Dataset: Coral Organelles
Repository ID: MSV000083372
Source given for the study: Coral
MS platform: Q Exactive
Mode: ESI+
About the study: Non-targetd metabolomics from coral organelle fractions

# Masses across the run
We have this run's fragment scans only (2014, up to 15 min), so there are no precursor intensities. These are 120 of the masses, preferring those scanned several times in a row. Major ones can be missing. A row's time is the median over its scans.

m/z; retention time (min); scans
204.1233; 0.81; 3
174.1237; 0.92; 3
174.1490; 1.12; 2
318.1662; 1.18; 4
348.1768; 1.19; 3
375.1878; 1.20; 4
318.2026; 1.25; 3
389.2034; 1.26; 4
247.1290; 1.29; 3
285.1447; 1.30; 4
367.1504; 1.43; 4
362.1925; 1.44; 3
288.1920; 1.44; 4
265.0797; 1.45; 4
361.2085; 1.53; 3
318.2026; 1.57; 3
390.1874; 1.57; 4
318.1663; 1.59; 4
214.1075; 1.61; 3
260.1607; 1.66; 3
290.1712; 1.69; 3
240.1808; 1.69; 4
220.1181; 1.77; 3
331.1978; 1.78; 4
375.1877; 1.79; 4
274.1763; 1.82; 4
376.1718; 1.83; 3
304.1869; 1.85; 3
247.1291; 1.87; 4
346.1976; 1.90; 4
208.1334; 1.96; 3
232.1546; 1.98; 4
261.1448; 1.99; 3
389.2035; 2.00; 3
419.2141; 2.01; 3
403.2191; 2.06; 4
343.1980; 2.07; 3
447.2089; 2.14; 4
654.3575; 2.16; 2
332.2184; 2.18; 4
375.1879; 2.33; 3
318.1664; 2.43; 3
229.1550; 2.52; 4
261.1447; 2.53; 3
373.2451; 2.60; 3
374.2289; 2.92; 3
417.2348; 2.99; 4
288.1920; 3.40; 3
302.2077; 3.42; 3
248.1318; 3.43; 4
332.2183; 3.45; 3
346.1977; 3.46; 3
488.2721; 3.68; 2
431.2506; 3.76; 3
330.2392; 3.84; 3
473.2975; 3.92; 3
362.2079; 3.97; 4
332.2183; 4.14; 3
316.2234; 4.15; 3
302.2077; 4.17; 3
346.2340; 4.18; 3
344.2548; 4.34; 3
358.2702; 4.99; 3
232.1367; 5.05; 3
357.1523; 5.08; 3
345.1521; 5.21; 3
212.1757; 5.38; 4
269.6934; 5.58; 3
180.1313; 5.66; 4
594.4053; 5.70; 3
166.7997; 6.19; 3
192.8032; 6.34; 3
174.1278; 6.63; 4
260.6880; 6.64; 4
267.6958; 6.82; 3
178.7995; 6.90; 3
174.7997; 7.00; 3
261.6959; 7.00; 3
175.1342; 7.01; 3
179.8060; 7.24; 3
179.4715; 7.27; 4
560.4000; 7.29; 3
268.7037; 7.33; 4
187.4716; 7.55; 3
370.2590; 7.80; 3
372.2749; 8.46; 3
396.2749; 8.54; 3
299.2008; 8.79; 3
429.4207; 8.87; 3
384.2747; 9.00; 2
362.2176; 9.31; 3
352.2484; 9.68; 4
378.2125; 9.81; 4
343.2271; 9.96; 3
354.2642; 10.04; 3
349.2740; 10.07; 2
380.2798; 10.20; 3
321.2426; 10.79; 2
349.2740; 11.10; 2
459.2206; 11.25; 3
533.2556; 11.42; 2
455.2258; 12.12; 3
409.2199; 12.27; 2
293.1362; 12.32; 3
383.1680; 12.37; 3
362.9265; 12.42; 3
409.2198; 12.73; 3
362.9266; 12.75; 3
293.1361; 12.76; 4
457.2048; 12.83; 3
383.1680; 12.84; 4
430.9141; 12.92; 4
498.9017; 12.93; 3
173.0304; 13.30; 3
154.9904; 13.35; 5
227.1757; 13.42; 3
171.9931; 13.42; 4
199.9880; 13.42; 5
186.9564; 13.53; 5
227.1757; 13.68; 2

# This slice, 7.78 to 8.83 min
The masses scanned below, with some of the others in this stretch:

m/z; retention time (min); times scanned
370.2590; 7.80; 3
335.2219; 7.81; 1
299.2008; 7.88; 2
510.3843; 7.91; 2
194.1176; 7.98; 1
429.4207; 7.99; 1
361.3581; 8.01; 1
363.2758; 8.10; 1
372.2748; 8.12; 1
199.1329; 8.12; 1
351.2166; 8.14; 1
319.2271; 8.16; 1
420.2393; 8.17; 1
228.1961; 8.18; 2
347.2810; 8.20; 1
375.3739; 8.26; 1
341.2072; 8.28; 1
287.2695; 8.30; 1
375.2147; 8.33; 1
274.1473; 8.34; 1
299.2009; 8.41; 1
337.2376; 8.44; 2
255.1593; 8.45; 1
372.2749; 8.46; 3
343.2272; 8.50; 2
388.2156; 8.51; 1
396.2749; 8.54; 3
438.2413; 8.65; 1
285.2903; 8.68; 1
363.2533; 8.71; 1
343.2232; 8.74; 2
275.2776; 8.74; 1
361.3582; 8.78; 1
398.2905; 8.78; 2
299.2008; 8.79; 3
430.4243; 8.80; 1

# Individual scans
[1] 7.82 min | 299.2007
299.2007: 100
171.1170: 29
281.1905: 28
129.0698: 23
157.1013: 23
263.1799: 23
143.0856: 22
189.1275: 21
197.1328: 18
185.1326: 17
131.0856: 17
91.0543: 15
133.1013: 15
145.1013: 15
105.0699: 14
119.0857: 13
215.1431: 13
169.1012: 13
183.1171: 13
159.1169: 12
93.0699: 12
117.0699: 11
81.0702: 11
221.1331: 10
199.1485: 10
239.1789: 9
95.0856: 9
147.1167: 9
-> The ion is C20H27O2+.

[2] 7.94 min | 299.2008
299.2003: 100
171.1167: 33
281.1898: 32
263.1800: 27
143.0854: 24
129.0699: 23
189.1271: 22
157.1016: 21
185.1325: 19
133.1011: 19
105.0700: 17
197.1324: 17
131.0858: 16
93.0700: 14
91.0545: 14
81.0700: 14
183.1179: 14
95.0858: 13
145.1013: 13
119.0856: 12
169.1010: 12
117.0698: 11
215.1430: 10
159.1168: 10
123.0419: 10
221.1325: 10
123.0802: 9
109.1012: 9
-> The ion is C20H27O2+.

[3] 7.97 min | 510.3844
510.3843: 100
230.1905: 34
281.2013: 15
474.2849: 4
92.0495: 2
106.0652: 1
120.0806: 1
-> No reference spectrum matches. Ranked ion formulas (unconfirmed): C35H48N3+, score 0.49. Fragments with one fitting formula: 92.0495 C6H6N+.

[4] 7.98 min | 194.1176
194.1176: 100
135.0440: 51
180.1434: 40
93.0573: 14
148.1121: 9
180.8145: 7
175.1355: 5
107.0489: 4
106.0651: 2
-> C11H16NO2+; most likely C11H15NO2 as [M+H]+. No structure assigned.

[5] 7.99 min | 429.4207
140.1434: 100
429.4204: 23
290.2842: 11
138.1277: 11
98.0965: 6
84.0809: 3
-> The ion is C29H53N2+.

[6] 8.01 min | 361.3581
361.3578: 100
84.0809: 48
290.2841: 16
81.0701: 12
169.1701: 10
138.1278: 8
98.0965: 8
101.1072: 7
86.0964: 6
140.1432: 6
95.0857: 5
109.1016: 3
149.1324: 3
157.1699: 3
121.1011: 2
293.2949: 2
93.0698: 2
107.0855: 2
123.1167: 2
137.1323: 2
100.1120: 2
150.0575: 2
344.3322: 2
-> C24H45N2+; most likely C24H44N2 as [M+H]+. No structure assigned.

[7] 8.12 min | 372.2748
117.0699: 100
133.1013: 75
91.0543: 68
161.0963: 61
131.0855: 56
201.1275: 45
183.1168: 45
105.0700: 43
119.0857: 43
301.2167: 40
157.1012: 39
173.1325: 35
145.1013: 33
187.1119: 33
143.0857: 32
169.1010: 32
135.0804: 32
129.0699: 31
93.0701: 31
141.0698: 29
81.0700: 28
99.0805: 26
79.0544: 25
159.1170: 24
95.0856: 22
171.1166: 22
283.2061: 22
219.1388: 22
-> The ion is C20H38NO5+.

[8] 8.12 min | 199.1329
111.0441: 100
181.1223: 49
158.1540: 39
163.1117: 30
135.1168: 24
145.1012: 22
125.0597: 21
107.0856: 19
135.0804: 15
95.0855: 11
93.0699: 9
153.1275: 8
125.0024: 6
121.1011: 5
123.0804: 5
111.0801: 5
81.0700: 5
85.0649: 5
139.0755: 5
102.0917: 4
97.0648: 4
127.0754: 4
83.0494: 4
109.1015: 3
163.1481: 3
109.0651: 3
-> C11H19O3+; most likely C11H18O3 as [M+H]+. No structure assigned.

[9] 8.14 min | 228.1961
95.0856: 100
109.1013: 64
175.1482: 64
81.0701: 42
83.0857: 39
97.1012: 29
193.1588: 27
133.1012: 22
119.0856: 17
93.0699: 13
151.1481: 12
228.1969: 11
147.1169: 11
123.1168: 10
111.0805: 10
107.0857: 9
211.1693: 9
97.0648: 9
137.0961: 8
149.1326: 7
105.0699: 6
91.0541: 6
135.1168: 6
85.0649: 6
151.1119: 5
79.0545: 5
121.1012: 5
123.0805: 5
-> The ion is C13H26NO2+. Likely class: Fatty Acyls.

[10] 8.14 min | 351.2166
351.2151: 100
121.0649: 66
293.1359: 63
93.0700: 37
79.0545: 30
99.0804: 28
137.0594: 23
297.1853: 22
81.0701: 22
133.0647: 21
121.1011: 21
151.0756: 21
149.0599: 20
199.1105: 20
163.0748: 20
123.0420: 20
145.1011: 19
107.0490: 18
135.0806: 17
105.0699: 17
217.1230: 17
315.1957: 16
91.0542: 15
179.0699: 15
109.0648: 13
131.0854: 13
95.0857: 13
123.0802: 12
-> Tentative composition C20H31O5+. The call may need more than this one scan.

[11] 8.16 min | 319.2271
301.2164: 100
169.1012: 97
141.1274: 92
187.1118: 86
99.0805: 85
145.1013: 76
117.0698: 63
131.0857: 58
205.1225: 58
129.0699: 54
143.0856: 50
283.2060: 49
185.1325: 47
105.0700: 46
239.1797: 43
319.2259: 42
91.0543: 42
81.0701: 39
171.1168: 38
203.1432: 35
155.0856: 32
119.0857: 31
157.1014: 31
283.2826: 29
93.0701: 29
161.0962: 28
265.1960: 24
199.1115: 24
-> The ion is C20H31O3+.

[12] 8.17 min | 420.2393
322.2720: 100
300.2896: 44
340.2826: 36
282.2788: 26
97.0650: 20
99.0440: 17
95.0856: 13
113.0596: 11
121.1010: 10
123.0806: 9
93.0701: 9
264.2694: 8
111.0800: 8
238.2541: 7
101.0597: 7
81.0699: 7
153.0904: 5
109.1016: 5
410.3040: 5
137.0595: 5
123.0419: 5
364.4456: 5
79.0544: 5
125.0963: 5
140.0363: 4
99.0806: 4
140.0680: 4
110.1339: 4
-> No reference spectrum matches. No formula scored well. Losses from the precursor: SO3 to 340.2826. Fragments with one fitting formula: 121.1010 C9H13+, 113.0596 C6H9O2+, 99.0440 C5H7O2+, 97.0650 C6H9O+, 95.0856 C7H11+.

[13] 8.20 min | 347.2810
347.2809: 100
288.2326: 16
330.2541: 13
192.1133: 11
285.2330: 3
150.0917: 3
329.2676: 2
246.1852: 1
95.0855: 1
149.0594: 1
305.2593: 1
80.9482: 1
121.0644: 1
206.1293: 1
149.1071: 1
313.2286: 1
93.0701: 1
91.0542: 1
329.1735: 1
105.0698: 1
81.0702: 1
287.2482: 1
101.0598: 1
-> The ion is C20H35N4O+.

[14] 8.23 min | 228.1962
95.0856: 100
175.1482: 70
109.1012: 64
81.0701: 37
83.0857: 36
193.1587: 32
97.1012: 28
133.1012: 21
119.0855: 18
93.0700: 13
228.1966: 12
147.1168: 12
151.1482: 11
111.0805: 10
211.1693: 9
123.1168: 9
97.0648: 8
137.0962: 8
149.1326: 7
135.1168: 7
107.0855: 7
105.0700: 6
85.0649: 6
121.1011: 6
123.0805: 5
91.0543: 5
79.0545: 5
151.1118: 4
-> The ion is C13H26NO2+.

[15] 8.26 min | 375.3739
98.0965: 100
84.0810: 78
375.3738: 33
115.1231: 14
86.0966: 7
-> The ion is best explained as C25H47N2+.

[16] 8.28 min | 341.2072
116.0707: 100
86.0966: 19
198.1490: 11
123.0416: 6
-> C17H29N2O5+; most likely C17H28N2O5 as [M+H]+. No structure assigned.
Ranked candidates for C17H28N2O5 [M+H]+: CCC(C)C(=O)C(=O)NC(C(=O)N1CCCC1C(=O)O)C(C)CC (in silico): 8%; CCC(C)C(NC(=O)C(=O)CC(C)C)C(=O)N1CCCC1C(=O)O (in silico): 3%; something else: 89%

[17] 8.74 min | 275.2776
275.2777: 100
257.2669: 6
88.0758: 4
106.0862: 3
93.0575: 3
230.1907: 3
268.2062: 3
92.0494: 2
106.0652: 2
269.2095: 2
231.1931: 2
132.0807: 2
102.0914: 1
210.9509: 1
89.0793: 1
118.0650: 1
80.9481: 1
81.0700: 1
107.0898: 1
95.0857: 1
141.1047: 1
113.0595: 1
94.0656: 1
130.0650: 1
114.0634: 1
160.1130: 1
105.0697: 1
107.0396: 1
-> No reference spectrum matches. No formula scored well. Losses from the precursor: H2O to 257.2669.

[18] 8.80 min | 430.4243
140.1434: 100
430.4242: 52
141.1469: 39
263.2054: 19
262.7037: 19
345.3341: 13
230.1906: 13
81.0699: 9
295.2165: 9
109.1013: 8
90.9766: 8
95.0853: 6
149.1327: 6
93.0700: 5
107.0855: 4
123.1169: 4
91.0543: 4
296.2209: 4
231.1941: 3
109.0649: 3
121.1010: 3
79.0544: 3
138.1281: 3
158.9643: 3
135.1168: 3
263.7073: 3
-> C29H53N2+; most likely C29H52N2 as [M+H]+. No structure assigned. The selected precursor is its M+1 isotope peak.

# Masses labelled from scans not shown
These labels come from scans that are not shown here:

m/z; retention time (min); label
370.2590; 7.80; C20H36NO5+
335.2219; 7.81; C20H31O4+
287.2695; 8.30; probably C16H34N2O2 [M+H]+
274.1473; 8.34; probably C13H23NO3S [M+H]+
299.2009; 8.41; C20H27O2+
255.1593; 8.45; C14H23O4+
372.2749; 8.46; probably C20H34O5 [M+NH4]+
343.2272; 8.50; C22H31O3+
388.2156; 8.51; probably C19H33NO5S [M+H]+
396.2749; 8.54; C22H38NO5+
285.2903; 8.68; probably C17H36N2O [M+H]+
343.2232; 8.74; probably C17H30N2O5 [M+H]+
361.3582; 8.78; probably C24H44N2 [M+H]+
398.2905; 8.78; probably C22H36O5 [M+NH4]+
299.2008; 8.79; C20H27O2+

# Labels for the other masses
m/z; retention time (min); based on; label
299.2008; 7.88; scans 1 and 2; C20H27O2+
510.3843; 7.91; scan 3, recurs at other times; unassigned (perhaps background, or a peak's tail)
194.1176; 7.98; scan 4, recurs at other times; probably C11H15NO2 [M+H]+ (perhaps background, or a peak's tail)
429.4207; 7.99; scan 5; C29H53N2+
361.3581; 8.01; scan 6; probably C24H44N2 [M+H]+
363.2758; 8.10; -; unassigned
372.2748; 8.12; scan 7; C20H38NO5+
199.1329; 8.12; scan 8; probably C11H18O3 [M+H]+
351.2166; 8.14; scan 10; tentatively C20H31O5+
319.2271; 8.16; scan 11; C20H31O3+
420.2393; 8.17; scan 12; unassigned
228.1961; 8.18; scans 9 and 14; C13H26NO2+
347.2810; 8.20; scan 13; C20H35N4O+
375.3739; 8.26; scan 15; C25H47N2+
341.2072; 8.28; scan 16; probably C17H28N2O5 [M+H]+
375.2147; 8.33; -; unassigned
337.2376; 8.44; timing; probably [M+H-H2O]+ of the molecule that gives 372.2749 (C20H34O5)
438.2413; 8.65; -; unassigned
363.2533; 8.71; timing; probably [M+H-H2O]+ of the molecule that gives 398.2905 (C22H36O5)
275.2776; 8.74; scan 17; unassigned
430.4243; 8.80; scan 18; perhaps an isotope peak of C29H53N2+

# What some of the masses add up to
- At 8.46 min, 2 masses probably come from one molecule, C20H34O5: 372.2749 [M+NH4]+ and 337.2376 [M+H-H2O]+.
- At 8.78 min, 2 masses probably come from one molecule, C22H36O5: 398.2905 [M+NH4]+ and 363.2533 [M+H-H2O]+.